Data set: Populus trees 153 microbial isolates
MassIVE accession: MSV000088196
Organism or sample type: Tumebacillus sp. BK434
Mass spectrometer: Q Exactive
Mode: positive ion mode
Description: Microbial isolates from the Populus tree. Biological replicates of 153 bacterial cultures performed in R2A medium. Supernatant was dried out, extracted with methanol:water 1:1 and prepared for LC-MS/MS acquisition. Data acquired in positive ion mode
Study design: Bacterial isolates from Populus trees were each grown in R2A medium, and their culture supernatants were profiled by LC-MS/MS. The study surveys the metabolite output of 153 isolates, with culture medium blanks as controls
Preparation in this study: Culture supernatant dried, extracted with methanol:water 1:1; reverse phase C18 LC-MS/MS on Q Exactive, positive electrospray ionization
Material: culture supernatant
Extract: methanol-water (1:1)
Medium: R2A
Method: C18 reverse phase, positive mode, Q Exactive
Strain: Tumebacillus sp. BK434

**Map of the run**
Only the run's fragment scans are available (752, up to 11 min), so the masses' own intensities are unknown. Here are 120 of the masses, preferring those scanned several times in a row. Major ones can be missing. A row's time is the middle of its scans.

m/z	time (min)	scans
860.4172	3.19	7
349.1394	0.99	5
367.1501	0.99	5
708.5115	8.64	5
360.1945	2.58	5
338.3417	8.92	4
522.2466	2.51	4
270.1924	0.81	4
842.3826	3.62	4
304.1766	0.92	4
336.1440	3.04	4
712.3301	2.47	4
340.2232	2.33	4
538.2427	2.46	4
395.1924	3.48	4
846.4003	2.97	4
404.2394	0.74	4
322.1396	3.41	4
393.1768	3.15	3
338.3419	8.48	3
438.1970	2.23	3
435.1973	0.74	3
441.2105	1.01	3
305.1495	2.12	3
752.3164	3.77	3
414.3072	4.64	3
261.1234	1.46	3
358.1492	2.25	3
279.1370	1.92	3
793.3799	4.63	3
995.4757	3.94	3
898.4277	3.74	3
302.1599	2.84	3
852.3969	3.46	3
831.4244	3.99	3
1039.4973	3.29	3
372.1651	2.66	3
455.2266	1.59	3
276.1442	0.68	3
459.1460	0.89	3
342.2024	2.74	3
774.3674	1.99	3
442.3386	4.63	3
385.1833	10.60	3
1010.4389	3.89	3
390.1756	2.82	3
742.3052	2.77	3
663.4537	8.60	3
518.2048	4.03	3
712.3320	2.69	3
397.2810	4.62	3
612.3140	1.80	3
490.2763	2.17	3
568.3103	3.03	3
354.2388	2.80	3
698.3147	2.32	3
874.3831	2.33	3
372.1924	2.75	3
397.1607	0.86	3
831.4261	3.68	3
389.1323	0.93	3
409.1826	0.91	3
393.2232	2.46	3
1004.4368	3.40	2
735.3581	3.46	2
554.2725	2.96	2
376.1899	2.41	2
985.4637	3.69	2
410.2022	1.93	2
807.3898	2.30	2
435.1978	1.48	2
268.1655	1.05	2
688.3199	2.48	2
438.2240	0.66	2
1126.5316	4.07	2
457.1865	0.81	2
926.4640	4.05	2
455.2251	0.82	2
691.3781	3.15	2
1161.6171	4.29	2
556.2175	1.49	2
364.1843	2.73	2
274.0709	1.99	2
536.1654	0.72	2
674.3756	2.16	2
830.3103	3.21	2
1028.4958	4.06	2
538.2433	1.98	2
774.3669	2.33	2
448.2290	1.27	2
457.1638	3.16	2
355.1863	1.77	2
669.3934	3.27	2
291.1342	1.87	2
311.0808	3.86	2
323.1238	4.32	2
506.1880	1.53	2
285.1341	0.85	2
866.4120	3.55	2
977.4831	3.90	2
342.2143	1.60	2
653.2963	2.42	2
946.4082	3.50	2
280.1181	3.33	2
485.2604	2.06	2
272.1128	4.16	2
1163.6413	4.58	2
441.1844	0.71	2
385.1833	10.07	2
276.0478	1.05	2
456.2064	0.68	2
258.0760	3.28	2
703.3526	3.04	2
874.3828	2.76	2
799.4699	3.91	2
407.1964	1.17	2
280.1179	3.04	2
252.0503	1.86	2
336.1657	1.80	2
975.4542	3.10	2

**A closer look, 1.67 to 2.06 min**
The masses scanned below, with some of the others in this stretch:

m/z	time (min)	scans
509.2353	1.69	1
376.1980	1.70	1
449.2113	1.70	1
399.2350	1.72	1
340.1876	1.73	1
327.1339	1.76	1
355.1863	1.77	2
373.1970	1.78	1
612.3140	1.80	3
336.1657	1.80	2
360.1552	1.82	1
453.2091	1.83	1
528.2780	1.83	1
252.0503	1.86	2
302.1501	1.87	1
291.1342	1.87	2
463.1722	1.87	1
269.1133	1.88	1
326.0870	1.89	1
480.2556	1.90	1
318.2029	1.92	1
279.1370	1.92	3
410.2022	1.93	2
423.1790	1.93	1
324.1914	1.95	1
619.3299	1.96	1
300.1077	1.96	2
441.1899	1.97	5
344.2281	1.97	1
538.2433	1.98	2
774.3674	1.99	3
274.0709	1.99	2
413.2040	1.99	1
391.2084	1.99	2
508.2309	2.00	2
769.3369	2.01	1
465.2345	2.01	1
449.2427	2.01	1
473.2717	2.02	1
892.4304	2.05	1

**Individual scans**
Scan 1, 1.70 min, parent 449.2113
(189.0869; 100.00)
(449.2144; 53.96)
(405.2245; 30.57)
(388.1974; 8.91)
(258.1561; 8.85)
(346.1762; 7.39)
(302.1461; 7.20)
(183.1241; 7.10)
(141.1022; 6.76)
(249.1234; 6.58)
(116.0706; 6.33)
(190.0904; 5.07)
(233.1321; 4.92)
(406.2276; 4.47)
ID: Low-mass fragments fit 141.1022 C7H13N2O+, 116.0706 C5H10NO2+.

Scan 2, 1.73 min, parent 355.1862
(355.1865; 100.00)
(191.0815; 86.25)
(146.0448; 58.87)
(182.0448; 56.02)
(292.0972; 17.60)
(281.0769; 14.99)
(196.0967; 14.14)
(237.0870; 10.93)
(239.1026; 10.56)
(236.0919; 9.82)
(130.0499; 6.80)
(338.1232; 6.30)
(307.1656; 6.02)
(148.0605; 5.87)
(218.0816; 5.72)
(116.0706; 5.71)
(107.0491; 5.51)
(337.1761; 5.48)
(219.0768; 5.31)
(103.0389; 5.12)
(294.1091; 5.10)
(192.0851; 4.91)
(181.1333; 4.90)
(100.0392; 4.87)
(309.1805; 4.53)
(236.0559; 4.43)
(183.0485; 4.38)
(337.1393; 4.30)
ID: Best ion formula, uncertain: C17H27N2O6+. This scan alone may not settle the call. Confidence 0.76.
Peak formulas, by exact mass:
  100.0392 = C4H6NO2+
  103.0389 = C4H7O3+
  107.0491 = C7H7O+
  116.0706 = C5H10NO2+
  130.0499 = C5H8NO3+
  146.0448 = C5H8NO4+
  148.0605 = C5H10NO4+
  181.1333 = C10H17N2O+
  182.0448 = C8H8NO4+
  191.0815 = C10H11N2O2+
  196.0967 = C10H14NO3+
  236.0919 = C12H14NO4+
  237.0870 = C11H13N2O4+
  239.1026 = C11H15N2O4+
  307.1656 = C16H23N2O4+ loss of CH4O2
  309.1805 = C16H25N2O4+ loss of CH2O2
  337.1761 = C17H25N2O5+ loss of H2O
  355.1865 = precursor

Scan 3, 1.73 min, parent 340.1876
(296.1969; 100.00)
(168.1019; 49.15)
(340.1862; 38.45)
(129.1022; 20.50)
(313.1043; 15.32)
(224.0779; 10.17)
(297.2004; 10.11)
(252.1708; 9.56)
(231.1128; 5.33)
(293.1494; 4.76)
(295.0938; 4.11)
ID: Formula candidates: C16H26N3O5+ 0.66. If right, neutral C16H25N3O5, [M+H]+. Assuming C16H26N3O5+: fragments: 296.1969 C15H26N3O3+, 293.1494 C15H21N2O4+, 252.1708 C13H22N3O2+, 231.1128 C13H15N2O2+, 168.1019 C9H14NO2+, 129.1022 C6H13N2O+. Neutral losses: CO2 to 296.1969.

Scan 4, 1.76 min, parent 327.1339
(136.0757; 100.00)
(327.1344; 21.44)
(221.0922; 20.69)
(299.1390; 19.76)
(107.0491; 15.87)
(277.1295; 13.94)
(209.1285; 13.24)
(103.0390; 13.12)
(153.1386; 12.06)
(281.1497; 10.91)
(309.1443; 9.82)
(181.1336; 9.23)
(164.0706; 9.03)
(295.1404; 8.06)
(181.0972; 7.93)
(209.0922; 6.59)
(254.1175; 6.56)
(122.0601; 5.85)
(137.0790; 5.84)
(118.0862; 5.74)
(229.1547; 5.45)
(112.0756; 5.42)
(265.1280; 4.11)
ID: Tentatively O=C1NC(Cc2ccc(O)cc2)C(=O)NC1Cc1ccc(O)cc1 or a related isomer (C18H18N2O4, [M+H]+). Confidence 0.64.
Peak formulas, by exact mass:
  103.0390 = C4H7O3+
  107.0491 = C7H7O+
  112.0756 = C6H10NO+
  118.0862 = C5H12NO2+
  122.0601 = C7H8NO+
  136.0757 = C8H10NO+
  164.0706 = C9H10NO2+
  181.0972 = C9H13N2O2+
  209.0922 = C10H13N2O3+
  221.0922 = C11H13N2O3+
  254.1175 = C16H16NO2+ loss of C2H3NO2
  299.1390 = C17H19N2O3+ loss of CO
  327.1344 = precursor

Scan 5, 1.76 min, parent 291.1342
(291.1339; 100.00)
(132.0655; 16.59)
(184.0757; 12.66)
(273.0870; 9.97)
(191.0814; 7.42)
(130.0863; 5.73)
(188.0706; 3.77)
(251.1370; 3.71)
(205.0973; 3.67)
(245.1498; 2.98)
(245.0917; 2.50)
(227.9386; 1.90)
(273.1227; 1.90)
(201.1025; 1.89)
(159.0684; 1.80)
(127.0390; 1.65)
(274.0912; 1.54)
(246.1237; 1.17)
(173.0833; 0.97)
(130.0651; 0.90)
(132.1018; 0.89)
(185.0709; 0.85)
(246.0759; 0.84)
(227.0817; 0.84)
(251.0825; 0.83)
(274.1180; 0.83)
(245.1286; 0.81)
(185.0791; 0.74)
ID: Neutral losses: H2O to 273.1227, C2H6O to 245.0917. Low-mass fragments fit 132.1018 C6H14NO2+, 132.0655 C5H10NO3+, 130.0863 C6H12NO2+, 130.0651 C9H8N+, 127.0390 C6H7O3+.

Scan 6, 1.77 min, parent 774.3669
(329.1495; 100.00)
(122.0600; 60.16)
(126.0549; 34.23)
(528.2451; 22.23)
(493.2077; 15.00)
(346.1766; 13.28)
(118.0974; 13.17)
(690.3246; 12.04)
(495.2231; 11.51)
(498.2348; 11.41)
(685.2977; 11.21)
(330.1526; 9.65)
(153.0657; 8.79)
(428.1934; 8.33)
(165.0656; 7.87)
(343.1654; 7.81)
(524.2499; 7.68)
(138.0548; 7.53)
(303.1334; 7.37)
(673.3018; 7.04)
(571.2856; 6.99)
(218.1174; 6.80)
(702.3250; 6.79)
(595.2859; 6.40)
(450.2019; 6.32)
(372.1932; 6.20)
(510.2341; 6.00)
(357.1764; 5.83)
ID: Low-mass fragments fit 153.0657 C7H9N2O2+, 138.0548 C7H8NO2+, 126.0549 C6H8NO2+, 122.0600 C7H8NO+, 118.0974 C4H12N3O+.

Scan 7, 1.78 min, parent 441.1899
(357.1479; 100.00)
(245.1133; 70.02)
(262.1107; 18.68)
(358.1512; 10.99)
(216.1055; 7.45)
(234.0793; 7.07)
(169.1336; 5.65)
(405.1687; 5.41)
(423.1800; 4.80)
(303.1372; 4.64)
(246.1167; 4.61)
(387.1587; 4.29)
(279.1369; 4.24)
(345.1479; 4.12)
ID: Best ion formula, uncertain: C17H33N2O9S+. Confidence 0.82.
Peak formulas, by exact mass:
  169.1336 = C9H17N2O+
  216.1055 = C10H18NO2S+
  234.0793 = C9H16NO4S+
  245.1133 = C10H17N2O5+
  262.1107 = C11H20NO4S+
  279.1369 = C11H23N2O4S+
  303.1372 = C13H23N2O4S+
  345.1479 = C15H25N2O5S+
  357.1479 = C16H25N2O5S+
  387.1587 = C17H27N2O6S+ loss of 3 H2O
  405.1687 = C17H29N2O7S+ loss of 2 H2O
  423.1800 = C17H31N2O8S+ loss of H2O

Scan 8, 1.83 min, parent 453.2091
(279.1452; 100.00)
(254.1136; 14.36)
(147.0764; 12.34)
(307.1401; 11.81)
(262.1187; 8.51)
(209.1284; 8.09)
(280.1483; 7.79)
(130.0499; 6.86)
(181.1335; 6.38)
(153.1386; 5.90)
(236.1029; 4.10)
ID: Formula candidates: C19H29N6O7+ 0.31. Low-mass fragments fit 153.1386 C9H17N2+, 147.0764 C5H11N2O3+, 130.0499 C5H8NO3+.

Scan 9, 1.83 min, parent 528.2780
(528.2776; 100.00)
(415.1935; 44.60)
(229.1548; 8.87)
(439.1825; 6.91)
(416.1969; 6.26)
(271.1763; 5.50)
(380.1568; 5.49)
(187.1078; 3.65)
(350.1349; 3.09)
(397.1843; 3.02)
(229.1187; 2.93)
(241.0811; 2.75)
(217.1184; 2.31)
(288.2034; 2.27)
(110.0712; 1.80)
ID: Likely formula C22H37N7O8 ([M+H]+, ion C22H38N7O8+). Confidence 0.76.
Peak formulas, by exact mass:
  110.0712 = C5H8N3+
  187.1078 = C8H15N2O3+
  217.1184 = C9H17N2O4+
  229.1187 = C10H17N2O4+
  229.1548 = C11H21N2O3+
  271.1763 = C12H23N4O3+
  288.2034 = C12H26N5O3+
  350.1349 = C16H20N3O6+
  380.1568 = C16H22N5O6+
  397.1843 = C16H25N6O6+
  415.1935 = C16H27N6O7+
  439.1825 = C19H27N4O8+ loss of C3H11N3
  528.2776 = precursor

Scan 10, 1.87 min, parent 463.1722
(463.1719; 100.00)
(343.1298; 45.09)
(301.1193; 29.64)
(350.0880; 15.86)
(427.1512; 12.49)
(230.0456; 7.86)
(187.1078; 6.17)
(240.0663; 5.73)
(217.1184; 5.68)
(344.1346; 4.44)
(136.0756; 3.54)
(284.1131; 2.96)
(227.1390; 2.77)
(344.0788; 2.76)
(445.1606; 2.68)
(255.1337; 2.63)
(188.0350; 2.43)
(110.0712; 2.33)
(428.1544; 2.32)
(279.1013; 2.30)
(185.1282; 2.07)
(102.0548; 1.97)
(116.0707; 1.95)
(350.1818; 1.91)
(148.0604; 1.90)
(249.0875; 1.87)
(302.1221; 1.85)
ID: Best ion formula, uncertain: C17H32N2NaO9S+. This ion alone may not settle the call. Confidence 0.81.
Peak formulas, by exact mass:
  102.0548 = C4H8NO2+
  116.0707 = C5H10NO2+
  136.0756 = C8H10NO+
  148.0604 = C5H10NO4+
  185.1282 = C9H17N2O2+
  187.1078 = C8H15N2O3+
  217.1184 = C9H17N2O4+
  227.1390 = C11H19N2O3+
  255.1337 = C12H19N2O4+
  279.1013 = C10H19N2O5S+
  301.1193 = C11H22N2NaO4S+
  343.1298 = C13H24N2NaO5S+
  350.0880 = C11H21NNaO8S+
  350.1818 = C15H28NO8+
  445.1606 = C17H30N2NaO8S+ loss of H2O
  463.1719 = precursor

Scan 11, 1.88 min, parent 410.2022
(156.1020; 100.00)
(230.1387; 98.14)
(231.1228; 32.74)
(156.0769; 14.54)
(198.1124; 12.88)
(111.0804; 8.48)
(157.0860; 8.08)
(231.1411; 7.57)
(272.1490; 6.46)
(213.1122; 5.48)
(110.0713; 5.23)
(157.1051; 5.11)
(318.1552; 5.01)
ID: Formula candidates: C18H28N5O6+ 0.16. Neutral losses: C6H12O6 to 230.1387. Low-mass fragments fit 157.0860 C8H13O3+, 156.1020 C8H14NO2+, 156.0769 C6H10N3O2+, 111.0804 C7H11O+, 110.0713 C5H8N3+.

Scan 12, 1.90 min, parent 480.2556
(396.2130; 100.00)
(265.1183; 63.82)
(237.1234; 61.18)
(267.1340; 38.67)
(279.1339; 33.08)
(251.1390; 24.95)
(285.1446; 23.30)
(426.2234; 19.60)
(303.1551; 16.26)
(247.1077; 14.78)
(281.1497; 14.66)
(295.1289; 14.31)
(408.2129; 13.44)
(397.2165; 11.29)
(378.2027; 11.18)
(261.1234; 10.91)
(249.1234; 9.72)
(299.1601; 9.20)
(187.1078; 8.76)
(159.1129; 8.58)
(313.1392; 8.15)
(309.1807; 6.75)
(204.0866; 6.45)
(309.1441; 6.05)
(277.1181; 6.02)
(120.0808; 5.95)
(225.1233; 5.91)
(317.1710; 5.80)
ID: Neutral losses: 3 H2O to 426.2234. Low-mass fragments fit 159.1129 C7H15N2O2+, 120.0808 C8H10N+.

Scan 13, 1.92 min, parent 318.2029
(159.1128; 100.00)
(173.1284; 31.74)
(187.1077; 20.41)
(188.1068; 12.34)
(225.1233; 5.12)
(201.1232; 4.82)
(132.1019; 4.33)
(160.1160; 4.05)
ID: Likely formula C14H27N3O5 ([M+H]+, ion C14H28N3O5+). Confidence 1.00.
Peak formulas, by exact mass:
  132.1019 = C6H14NO2+
  159.1128 = C7H15N2O2+
  173.1284 = C8H17N2O2+
  187.1077 = C8H15N2O3+
  188.1068 = C12H14NO+
  201.1232 = C9H17N2O3+
  225.1233 = C11H17N2O3+
Possible structures for C14H27N3O5 [M+H]+ (probability):
  Ser-Val-Leu, CC(C)CC(NC(=O)C(NC(=O)C(N)CO)C(C)C)C(=O)O 25%
  Ser-Val-Ile, CCC(C)C(NC(=O)C(NC(=O)C(N)CO)C(C)C)C(=O)O 12%
  other 63%

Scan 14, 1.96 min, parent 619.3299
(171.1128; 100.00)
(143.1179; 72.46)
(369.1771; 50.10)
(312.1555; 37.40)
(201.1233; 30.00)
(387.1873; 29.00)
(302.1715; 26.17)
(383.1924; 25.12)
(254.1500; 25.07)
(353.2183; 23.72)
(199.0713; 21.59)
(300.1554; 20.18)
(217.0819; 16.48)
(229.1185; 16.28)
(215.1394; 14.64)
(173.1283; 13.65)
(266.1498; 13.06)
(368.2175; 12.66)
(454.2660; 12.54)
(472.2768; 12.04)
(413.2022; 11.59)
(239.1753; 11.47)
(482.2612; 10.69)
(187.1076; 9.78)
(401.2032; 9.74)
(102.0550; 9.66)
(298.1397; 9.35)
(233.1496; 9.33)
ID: Best ion formula, uncertain: C26H47N6O11+. Confidence 0.78.
Peak formulas, by exact mass:
  102.0550 = C4H8NO2+
  143.1179 = C7H15N2O+
  171.1128 = C8H15N2O2+
  173.1283 = C8H17N2O2+
  187.1076 = C8H15N2O3+
  199.0713 = C8H11N2O4+
  201.1233 = C9H17N2O3+
  215.1394 = C10H19N2O3+
  217.0819 = C8H13N2O5+
  229.1185 = C10H17N2O4+
  233.1496 = C10H21N2O4+
  239.1753 = C13H23N2O2+
  254.1500 = C12H20N3O3+
  266.1498 = C13H20N3O3+
  298.1397 = C13H20N3O5+
  300.1554 = C13H22N3O5+
  302.1715 = C13H24N3O5+
  312.1555 = C14H22N3O5+
  368.2175 = C18H30N3O5+

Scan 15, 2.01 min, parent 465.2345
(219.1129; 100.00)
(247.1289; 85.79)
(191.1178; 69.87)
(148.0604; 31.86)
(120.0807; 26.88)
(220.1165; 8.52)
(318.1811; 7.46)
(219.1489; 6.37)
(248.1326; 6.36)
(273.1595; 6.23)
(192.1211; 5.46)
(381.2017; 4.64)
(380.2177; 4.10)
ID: Likely formula C22H32N4O7 ([M+H]+, ion C22H33N4O7+). Confidence 1.00.
Peak formulas, by exact mass:
  120.0807 = C8H10N+
  148.0604 = C5H10NO4+
  191.1178 = C11H15N2O+
  219.1129 = C12H15N2O2+
  219.1489 = C13H19N2O+
  247.1289 = C10H19N2O5+
  273.1595 = C16H21N2O2+
  318.1811 = C17H24N3O3+
  380.2177 = C19H30N3O5+ loss of C3H3NO2
  381.2017 = C19H29N2O6+ loss of C3H4N2O
Possible structures for C22H32N4O7 [M+H]+ (probability):
  CC(N)C(=O)NC(Cc1ccccc1)C(=O)NC(C(=O)NC(CCC(=O)O)C(=O)O)C(C)C (in silico) 12%
  other 88%

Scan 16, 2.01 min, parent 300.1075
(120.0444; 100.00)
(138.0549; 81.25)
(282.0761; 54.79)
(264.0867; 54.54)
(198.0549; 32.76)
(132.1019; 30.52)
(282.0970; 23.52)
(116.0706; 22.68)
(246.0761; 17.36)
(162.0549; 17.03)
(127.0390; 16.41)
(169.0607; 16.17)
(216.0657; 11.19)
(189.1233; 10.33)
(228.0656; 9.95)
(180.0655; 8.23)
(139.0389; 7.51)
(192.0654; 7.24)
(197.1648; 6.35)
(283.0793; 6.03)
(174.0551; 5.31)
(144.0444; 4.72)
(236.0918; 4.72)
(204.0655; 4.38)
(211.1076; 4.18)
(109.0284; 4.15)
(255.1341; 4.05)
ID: Likely formula C13H17NO7 ([M+H]+, ion C13H18NO7+). Confidence 0.96.
Peak formulas, by exact mass:
  109.0284 = C6H5O2+
  116.0706 = C5H10NO2+
  120.0444 = C7H6NO+
  127.0390 = C6H7O3+
  132.1019 = C6H14NO2+
  138.0549 = C7H8NO2+
  139.0389 = C7H7O3+
  144.0444 = C9H6NO+
  162.0549 = C9H8NO2+
  174.0551 = C10H8NO2+
  180.0655 = C9H10NO3+
  192.0654 = C10H10NO3+
  198.0549 = C12H8NO2+
  204.0655 = C11H10NO3+
  216.0657 = C12H10NO3+
  228.0656 = C13H10NO3+
  236.0918 = C12H14NO4+ loss of CH2O2 + H2O
  246.0761 = C13H12NO4+ loss of 3 H2O
  264.0867 = C13H14NO5+ loss of 2 H2O
  282.0970 = C13H16NO6+ loss of H2O
Possible structures for C13H17NO7 [M+H]+ (probability):
  O=C(O)c1ccccc1NC1OC(CO)C(O)C(O)C1O 10%
  anthraniloyl-O-glucose, Nc1ccccc1C(=O)OC1OC(CO)C(O)C(O)C1O 6%
  other 84%

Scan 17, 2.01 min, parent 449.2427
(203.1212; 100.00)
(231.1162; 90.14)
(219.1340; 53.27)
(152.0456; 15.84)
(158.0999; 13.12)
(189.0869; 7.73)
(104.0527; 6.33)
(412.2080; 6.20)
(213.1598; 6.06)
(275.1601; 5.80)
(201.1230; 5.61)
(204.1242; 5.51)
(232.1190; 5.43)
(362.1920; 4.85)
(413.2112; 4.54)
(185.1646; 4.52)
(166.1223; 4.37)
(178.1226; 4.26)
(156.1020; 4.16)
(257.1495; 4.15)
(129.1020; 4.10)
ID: Likely formula C19H36N4O6S ([M+H]+, ion C19H37N4O6S+). Confidence 0.99.
Peak formulas, by exact mass:
  104.0527 = C4H10NS+
  129.1020 = C6H13N2O+
  152.0456 = C6H6N3O2+
  156.1020 = C8H14NO2+
  158.0999 = C8H16NS+
  166.1223 = C10H16NO+
  178.1226 = C11H16NO+
  185.1646 = C10H21N2O+
  189.0869 = C7H13N2O4+
  201.1230 = C9H17N2O3+
  203.1212 = C9H19N2OS+
  213.1598 = C11H21N2O2+
  219.1340 = C9H19N2O4+
  257.1495 = C12H21N2O4+
  275.1601 = C12H23N2O5+

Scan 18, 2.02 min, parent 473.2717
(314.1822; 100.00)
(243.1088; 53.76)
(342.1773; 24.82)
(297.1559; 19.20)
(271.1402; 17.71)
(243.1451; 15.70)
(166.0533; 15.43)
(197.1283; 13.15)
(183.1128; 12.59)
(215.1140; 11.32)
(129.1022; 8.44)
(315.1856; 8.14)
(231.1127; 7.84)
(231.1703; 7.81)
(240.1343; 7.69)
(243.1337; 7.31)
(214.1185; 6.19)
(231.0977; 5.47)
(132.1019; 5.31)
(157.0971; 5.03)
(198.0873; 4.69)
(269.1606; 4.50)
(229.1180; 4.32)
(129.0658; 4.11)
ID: Likely formula C20H36N6O7 ([M+H]+, ion C20H37N6O7+). Confidence 0.98.
Peak formulas, by exact mass:
  129.0658 = C5H9N2O2+
  129.1022 = C6H13N2O+
  132.1019 = C6H14NO2+
  157.0971 = C7H13N2O2+
  166.0533 = C11H6N2+•
  183.1128 = C9H15N2O2+
  197.1283 = C10H17N2O2+
  198.0873 = C8H12N3O3+
  214.1185 = C9H16N3O3+
  215.1140 = C8H15N4O3+
  229.1180 = C10H17N2O4+
  231.0977 = C9H15N2O5+
  231.1127 = C13H15N2O2+
  231.1703 = C11H23N2O3+
  240.1343 = C11H18N3O3+
  243.1088 = C9H15N4O4+
  243.1337 = C11H19N2O4+
  243.1451 = C10H19N4O3+
  271.1402 = C11H19N4O4+
  297.1559 = C13H21N4O4+
  314.1822 = C13H24N5O4+
  342.1773 = C14H24N5O5+

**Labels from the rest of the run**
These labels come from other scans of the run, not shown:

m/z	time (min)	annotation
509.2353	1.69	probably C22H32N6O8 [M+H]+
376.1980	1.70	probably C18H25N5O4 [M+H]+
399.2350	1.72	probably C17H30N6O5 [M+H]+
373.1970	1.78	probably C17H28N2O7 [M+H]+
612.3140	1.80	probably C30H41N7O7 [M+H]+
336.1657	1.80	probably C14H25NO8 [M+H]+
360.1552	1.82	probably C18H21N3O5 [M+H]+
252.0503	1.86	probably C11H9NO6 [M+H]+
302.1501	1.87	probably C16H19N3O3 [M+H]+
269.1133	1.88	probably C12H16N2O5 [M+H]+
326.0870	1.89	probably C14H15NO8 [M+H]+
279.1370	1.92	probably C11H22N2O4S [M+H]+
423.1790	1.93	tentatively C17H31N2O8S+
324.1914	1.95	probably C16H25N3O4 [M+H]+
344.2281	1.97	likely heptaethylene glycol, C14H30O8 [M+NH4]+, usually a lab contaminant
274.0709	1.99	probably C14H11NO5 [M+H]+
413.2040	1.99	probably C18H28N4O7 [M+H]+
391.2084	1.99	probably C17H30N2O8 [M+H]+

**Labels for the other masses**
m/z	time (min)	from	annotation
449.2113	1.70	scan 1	unknown
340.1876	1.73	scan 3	unknown
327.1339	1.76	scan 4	tentatively O=C1NC(Cc2ccc(O)cc2)C(=O)NC1Cc1ccc(O)cc1 or an isomer, C18H18N2O4 [M+H]+
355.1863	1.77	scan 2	tentatively C17H27N2O6+
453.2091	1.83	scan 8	unknown
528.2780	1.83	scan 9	probably C22H37N7O8 [M+H]+
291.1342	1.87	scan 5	unknown
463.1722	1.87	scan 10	tentatively C17H32N2NaO9S+
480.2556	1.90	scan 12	unknown
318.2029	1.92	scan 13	probably C14H27N3O5 [M+H]+
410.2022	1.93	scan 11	unknown
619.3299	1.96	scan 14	tentatively C26H47N6O11+
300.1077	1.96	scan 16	probably C13H17NO7 [M+H]+
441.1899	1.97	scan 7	tentatively C17H33N2O9S+
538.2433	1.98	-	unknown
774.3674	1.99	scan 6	unknown
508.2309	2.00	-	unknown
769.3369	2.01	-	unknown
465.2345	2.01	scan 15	probably C22H32N4O7 [M+H]+
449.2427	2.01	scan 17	probably C19H36N4O6S [M+H]+
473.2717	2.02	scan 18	probably C20H36N6O7 [M+H]+
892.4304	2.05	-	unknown